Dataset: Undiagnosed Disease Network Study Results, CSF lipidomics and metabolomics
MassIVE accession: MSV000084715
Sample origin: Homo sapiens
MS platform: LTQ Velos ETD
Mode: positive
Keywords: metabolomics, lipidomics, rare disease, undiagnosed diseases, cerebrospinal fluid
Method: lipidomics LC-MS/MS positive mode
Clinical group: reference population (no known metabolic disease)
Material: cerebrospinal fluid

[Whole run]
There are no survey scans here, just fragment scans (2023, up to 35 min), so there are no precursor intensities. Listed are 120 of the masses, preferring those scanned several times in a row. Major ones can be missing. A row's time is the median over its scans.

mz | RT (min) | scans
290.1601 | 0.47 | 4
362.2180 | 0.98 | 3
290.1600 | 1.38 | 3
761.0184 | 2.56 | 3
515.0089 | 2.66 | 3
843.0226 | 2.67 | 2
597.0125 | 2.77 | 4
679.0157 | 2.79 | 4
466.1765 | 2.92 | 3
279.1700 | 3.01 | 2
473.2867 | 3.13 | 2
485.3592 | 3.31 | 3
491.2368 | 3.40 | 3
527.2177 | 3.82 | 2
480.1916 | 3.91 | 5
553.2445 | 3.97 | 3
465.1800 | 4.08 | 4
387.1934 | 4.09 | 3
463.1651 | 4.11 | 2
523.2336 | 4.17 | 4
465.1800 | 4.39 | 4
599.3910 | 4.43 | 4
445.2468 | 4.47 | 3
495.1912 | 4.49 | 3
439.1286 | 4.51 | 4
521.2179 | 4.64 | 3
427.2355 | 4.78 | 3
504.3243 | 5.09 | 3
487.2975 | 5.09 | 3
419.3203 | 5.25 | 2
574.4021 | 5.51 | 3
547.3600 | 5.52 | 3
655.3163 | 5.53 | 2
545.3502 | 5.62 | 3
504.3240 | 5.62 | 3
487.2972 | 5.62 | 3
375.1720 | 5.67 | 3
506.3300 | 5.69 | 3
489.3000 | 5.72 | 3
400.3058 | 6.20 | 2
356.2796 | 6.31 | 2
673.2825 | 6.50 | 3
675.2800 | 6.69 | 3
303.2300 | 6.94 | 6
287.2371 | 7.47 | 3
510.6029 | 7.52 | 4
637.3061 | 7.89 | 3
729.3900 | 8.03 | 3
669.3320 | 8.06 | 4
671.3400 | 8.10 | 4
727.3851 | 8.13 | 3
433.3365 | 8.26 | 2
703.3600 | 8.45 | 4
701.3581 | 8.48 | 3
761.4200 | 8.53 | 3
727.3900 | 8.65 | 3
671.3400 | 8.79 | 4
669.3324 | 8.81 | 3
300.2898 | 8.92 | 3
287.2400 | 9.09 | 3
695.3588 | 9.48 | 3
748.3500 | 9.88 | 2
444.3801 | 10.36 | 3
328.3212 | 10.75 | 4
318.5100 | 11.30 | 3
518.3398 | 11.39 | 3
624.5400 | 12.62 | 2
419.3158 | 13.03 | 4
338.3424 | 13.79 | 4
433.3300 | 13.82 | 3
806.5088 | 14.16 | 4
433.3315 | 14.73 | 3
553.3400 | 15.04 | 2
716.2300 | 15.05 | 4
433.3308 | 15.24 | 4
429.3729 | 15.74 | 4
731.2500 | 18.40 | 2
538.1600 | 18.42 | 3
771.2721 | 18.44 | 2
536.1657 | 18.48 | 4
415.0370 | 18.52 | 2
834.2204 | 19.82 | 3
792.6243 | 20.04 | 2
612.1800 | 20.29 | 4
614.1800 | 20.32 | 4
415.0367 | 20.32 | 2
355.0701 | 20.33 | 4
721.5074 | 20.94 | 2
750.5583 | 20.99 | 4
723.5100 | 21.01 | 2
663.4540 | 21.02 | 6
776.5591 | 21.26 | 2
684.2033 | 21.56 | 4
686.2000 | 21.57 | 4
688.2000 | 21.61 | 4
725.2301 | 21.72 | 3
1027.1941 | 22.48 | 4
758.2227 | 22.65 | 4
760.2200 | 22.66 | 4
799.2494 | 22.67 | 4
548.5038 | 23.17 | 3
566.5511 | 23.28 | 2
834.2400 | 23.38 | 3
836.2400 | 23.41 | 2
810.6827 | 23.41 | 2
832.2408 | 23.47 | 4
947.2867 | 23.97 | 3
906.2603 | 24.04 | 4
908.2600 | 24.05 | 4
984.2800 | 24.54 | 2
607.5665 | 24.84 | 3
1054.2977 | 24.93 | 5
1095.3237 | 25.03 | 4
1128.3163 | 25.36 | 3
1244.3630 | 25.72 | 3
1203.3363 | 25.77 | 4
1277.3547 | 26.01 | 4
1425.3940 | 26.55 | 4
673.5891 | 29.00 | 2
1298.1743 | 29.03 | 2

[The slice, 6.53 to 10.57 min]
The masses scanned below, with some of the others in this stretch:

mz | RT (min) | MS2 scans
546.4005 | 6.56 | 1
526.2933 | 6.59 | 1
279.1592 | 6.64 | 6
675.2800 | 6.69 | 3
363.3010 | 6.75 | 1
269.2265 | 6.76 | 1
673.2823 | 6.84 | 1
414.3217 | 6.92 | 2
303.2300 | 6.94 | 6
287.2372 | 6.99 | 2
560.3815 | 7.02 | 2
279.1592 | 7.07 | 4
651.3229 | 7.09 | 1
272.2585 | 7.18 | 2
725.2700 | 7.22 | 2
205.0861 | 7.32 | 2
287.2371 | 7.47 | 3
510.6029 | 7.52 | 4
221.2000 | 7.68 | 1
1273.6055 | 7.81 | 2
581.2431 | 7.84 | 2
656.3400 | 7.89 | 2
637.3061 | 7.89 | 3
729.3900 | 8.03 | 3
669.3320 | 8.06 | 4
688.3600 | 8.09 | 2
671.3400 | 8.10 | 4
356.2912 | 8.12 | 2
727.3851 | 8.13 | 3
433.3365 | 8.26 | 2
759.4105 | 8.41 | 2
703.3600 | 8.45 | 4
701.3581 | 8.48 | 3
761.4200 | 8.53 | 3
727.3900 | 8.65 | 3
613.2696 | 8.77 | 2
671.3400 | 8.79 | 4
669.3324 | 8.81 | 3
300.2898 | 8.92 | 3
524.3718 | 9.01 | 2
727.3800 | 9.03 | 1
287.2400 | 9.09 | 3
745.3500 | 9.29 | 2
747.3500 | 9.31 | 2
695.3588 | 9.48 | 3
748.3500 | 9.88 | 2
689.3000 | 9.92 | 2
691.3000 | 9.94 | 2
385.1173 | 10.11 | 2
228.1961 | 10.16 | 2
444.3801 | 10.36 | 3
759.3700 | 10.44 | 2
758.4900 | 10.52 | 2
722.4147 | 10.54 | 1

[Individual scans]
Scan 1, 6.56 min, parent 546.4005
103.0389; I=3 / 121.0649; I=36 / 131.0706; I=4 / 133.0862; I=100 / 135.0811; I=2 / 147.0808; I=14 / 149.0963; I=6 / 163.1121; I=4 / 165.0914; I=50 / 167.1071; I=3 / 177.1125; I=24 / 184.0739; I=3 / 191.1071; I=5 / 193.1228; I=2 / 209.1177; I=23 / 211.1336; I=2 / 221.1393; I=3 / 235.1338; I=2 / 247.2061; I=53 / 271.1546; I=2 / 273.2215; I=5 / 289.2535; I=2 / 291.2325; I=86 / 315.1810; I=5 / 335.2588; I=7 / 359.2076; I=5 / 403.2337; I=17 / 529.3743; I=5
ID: [M+NH4]+ of C29H52O8; a weak lead is CCCCCCCCCc1ccc(OCCOCCOCCOCCOCCOCCOCCO)cc1 or something close to it.
Fragment ions: 529.3743: C29H53O8+ (NH3 lost) | 403.2337: C20H35O8+ | 359.2076: C18H31O7+ | 315.1810: C16H27O6+ | 291.2325: C19H31O2+ | 273.2215: C19H29O+ | 247.2061: C17H27O+ | 209.1177: C12H17O3+ | 191.1071: C12H15O2+ | 165.0914: C10H13O2+ | 149.0963: C10H13O+ | 147.0808: C10H11O+ | 121.0649: C8H9O+
Structure candidates for C29H52O8 [M+NH4]+, most likely first: CCCCCCCCCc1ccc(OCCOCCOCCOCCOCCOCCOCCO)cc1 21% | CCCCCCC(C)(C)c1ccc(OCCOCCOCCOCCOCCOCCOCCO)cc1 17% | none of these 62%

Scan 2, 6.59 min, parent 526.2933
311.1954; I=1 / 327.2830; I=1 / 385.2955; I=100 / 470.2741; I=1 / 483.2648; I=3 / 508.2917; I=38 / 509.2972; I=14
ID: Composition C27H45NO7P+; not identified further. This scan alone may not settle the call.

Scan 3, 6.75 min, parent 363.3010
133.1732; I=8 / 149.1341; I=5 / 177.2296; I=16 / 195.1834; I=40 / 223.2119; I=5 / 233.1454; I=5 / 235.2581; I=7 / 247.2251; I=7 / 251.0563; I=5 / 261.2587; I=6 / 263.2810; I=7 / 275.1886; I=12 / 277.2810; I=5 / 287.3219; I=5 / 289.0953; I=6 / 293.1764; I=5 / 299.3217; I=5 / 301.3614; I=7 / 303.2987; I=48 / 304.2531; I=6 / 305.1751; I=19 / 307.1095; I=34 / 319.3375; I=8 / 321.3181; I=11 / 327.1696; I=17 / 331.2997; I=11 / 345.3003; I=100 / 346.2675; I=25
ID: Tentative composition C22H39N2O2+. This scan alone may not settle the call. Much of the strong signal is not assigned to this ion.

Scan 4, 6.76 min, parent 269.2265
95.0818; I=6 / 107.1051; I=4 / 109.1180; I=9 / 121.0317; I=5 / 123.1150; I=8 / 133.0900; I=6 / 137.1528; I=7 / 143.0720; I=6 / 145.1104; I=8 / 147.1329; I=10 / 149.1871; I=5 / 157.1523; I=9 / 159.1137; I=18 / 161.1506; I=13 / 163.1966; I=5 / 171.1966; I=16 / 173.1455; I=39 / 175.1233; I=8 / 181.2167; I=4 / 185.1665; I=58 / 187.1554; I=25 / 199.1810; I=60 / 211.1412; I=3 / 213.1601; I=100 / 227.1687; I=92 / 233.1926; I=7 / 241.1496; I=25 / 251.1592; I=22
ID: Tentative composition C20H29+. This scan alone may not settle the call. Much of the strong signal is not assigned to this ion.

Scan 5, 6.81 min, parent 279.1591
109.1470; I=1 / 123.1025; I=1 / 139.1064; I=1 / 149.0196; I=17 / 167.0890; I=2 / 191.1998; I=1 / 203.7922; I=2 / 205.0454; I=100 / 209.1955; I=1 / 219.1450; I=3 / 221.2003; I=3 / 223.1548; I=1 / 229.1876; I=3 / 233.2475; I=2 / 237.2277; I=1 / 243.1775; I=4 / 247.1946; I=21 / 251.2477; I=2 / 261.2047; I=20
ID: Composition C16H23O4+; not identified further. This scan alone may not settle the call. Much of the strong signal is not assigned to this ion.

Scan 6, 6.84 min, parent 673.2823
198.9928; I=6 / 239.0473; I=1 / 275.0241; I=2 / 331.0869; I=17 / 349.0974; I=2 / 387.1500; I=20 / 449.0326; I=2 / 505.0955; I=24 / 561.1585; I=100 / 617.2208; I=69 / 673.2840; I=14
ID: Candidate ion formulas, none certain: C33H46NaO13+ 0.49. Precursor loses C4H8 to 617.2208.

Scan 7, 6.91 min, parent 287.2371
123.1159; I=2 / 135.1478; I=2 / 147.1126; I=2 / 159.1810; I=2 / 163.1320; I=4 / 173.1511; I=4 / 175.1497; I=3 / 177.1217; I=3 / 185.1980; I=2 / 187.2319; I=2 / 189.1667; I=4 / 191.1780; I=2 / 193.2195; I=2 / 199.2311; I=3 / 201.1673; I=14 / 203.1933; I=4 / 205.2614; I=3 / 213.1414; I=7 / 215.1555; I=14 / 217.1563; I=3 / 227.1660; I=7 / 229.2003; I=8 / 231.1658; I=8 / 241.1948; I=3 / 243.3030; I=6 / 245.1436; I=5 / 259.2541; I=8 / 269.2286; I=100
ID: Composition C20H31O+; not identified further. This scan alone may not settle the call.

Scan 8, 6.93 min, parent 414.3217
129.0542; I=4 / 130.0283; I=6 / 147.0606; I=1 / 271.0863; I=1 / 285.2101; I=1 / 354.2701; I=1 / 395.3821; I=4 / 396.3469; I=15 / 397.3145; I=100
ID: Tentative composition C23H44NO5+. This scan alone may not settle the call. Much of the strong signal is not assigned to this ion.

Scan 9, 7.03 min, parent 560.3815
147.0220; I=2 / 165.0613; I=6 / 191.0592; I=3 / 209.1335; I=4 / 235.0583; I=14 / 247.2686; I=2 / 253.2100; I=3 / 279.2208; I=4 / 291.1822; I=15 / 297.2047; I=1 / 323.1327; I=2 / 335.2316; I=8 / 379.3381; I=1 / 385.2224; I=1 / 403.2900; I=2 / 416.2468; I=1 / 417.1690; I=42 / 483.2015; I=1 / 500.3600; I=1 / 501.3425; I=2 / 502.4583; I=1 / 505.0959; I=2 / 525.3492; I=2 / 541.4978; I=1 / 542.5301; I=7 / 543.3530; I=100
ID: C29H54NO9+; most likely C29H50O9 as [M+NH4]+. No structure assigned. This scan alone may not settle the call.
Fragment ions: 543.3530: C29H51O9+ (NH3 lost) | 291.1822: C17H25NO3+• | 209.1335: C16H17+
Structure candidates for C29H50O9 [M+NH4]+, most likely first: CCCCCCCCCc1ccc(OCCOCCOCCOCCOCCOCCOCC(=O)O)cc1 13% | CCC(C)CCC(CC)c1ccc(OCCOCCOCCOCCOCCOCCOCC(=O)O)cc1 4% | none of these 83%

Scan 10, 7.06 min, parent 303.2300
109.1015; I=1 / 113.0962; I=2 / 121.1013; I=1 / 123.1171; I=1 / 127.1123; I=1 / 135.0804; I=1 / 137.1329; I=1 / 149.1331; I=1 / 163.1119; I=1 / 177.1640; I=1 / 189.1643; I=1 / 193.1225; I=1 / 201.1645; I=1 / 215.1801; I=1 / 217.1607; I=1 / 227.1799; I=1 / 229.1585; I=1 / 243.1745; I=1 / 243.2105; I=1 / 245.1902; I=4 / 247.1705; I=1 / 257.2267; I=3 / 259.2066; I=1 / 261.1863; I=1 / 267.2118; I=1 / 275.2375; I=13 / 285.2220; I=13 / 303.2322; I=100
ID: Tentative composition C20H31O2+.
Fragment ions: 303.2322: precursor | 285.2220: C20H29O+ (H2O lost) | 275.2375: C19H31O+ (CO lost) | 267.2118: C20H27+ (2 H2O lost) | 261.1863: C17H25O2+ (C3H6 lost) | 259.2066: C18H27O+ (C2H4O lost) | 257.2267: C19H29+ (CH2O2 lost) | 247.1705: C16H23O2+ (C4H8 lost) | 245.1902: C17H25O+ (C3H6O lost) | 243.2105: C18H27+ (C2H4O2 lost) | 243.1745: C17H23O+ (C3H8O lost) | 229.1585: C16H21O+ (C4H10O lost) | 227.1799: C17H23+ (C3H8O2 lost) | 215.1801: C16H23+ (C4H8O2 lost) | 201.1645: C15H21+ | 193.1225: C12H17O2+ | 189.1643: C14H21+ | 177.1640: C13H21+ | 163.1119: C11H15O+ | 149.1331: C11H17+ | 137.1329: C10H17+ | 135.0804: C9H11O+ | 127.1123: C8H15O+ | 123.1171: C9H15+ | 121.1013: C9H13+ | 113.0962: C7H13O+ | 109.1015: C8H13+

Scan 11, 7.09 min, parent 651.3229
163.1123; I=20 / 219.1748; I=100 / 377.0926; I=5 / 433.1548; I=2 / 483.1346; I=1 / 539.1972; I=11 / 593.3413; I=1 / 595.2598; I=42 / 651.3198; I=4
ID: Candidate ion formulas, none certain: C30H51O15+ 0.87. If right, neutral C30H50O15, [M+H]+. Under C30H51O15+: peaks explained: 595.2598 C26H43O15+, 539.1972 C22H35O15+, 377.0926 C11H21O14+, 219.1748 C15H23O+, 163.1123 C11H15O+. Precursor loses C4H8 to 595.2598.

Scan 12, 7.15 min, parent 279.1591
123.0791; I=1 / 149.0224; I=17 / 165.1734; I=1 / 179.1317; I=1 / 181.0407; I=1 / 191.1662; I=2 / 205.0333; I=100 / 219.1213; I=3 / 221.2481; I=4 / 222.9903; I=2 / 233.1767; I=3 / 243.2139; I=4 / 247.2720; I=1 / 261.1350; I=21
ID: Composition C16H23O4+; not identified further. This scan alone may not settle the call. Much of the strong signal is not assigned to this ion.

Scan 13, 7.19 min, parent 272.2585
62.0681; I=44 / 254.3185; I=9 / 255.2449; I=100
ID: Composition C16H34NO2+; not identified further. Much of the strong signal is not assigned to this ion.

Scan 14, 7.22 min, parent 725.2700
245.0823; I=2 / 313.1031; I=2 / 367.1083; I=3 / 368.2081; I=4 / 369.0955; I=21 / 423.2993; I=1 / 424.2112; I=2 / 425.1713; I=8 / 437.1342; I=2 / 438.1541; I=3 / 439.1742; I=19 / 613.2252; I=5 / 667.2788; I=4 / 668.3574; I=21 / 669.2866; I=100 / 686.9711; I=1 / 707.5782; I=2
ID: Candidate ion formulas, none certain: C36H47NaO12P+ 0.19.

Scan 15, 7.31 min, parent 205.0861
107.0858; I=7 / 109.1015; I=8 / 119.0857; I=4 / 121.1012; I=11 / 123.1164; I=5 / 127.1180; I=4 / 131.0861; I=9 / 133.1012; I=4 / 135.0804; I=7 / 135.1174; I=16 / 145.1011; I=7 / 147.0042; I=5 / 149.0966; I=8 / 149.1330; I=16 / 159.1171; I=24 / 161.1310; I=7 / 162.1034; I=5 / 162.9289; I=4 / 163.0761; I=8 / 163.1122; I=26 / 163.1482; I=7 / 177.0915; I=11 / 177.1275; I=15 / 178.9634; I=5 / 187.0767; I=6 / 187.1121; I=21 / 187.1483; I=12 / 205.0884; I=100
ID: Tentative composition C12H13O3+. This scan alone may not settle the call.

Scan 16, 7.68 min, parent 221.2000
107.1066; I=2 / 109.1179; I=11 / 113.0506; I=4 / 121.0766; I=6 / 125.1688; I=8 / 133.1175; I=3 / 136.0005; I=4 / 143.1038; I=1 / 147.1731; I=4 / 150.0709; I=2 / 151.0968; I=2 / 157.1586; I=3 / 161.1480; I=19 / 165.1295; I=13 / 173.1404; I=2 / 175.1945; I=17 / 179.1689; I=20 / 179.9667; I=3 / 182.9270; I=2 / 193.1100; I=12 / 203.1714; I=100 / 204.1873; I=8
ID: Precursor loses CH2O2 to 175.1945. Small ions: 121.0766 C7H9N2+.

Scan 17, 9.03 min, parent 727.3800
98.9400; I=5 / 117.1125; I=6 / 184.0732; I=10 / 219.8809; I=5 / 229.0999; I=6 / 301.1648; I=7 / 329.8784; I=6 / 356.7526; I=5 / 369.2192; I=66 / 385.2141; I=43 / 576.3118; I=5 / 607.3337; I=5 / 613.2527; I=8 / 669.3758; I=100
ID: Candidate ion formulas, none certain: C39H55N2O11+ 0.08.

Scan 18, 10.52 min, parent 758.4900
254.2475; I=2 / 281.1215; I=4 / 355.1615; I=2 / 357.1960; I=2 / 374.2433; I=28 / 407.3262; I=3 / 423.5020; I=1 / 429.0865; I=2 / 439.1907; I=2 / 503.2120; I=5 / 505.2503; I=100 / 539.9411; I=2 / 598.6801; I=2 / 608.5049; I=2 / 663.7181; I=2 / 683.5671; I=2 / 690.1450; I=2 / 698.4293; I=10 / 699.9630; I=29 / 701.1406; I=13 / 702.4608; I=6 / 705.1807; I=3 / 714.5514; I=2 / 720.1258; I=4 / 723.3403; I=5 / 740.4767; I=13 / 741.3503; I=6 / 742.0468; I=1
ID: Candidate ion formulas, none certain: C49H64N3O4+ 0.41.

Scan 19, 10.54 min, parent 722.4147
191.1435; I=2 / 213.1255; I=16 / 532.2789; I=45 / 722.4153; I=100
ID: [M+Na]+ of C42H57N3O6; best candidate, uncertain: Antioxidant TH-1790, Cc1cc(C(C)(C)C)c(O)c(C)c1Cn1c(=O)n(Cc2c(C)cc(C(C)(C)C)c(O)c2C)c(=O)n(Cc2c(C)cc(C(C)(C)C)c(O)c2C)c1=O. Likely class: Benzene and substituted derivatives.
Fragment ions: 722.4153: precursor | 213.1255: C13H18NaO+ | 191.1435: C13H19O+
Structure candidates for C42H57N3O6 [M+Na]+, most likely first: Antioxidant TH-1790, Cc1cc(C(C)(C)C)c(O)c(C)c1Cn1c(=O)n(Cc2c(C)cc(C(C)(C)C)c(O)c2C)c(=O)n(Cc2c(C)cc(C(C)(C)C)c(O)c2C)c1=O 57% | CCc1cc(Cn2c(=O)n(Cc3cc(CC)c(O)c(C(C)(C)C)c3)c(=O)n(Cc3cc(CC)c(O)c(C(C)(C)C)c3)c2=O)cc(C(C)(C)C)c1O 4% | CC(C)c1cc(Cn2c(=O)n(Cc3cc(C(C)C)c(O)c(C(C)C)c3)c(=O)n(Cc3cc(C(C)C)c(O)c(C(C)C)c3)c2=O)cc(C(C)C)c1O 4% | none of these 35%

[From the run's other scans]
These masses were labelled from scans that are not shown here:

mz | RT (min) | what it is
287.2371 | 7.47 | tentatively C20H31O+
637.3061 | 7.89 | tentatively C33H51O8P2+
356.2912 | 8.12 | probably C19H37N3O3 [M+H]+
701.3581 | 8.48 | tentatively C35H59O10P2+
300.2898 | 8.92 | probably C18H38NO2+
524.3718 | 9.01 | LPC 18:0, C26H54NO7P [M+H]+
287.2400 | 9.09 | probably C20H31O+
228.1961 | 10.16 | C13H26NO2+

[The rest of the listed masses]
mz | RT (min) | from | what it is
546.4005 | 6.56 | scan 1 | tentatively CCCCCCCCCc1ccc(OCCOCCOCCOCCOCCOCCOCCO)cc1 or an isomer, C29H52O8 [M+NH4]+, usually a lab contaminant
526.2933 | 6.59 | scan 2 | probably C27H45NO7P+
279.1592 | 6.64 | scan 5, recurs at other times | probably C16H23O4+ (the spectrum may be mixed) (perhaps background, or a peak's tail)
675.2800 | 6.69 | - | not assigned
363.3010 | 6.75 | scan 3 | tentatively C22H39N2O2+ (the spectrum may be mixed)
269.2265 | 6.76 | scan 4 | tentatively C20H29+ (the spectrum may be mixed)
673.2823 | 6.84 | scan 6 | not assigned
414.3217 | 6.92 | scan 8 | tentatively C23H44NO5+ (the spectrum may be mixed)
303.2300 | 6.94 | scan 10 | tentatively C20H31O2+
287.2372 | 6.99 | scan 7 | probably C20H31O+
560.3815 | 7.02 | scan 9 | probably C29H50O9 [M+NH4]+
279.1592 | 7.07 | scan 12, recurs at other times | probably C16H23O4+ (the spectrum may be mixed) (perhaps background, or a peak's tail)
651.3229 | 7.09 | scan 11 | not assigned
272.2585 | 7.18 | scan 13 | probably C16H34NO2+ (the spectrum may be mixed)
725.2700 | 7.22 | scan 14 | not assigned
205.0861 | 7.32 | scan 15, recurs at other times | tentatively C12H13O3+ (perhaps background, or a peak's tail)
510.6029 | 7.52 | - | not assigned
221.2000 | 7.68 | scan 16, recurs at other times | not assigned (perhaps background, or a peak's tail)
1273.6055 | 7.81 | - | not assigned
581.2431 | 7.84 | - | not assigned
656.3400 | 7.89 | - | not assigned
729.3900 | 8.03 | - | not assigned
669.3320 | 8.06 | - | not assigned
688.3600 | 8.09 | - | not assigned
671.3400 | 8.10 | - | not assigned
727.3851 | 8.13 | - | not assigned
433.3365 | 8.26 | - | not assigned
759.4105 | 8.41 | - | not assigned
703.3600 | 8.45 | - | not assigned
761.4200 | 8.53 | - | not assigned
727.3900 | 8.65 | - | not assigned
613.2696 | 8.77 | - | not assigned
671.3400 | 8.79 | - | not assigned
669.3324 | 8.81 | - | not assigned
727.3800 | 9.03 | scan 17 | not assigned
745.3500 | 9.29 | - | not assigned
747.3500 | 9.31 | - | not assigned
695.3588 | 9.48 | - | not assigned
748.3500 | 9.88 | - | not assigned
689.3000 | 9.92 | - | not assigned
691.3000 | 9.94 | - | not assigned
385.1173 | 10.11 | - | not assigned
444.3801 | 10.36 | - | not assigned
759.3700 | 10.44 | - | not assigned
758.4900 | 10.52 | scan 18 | not assigned
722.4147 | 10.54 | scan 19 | tentatively Antioxidant TH-1790, C42H57N3O6 [M+Na]+, usually a lab contaminant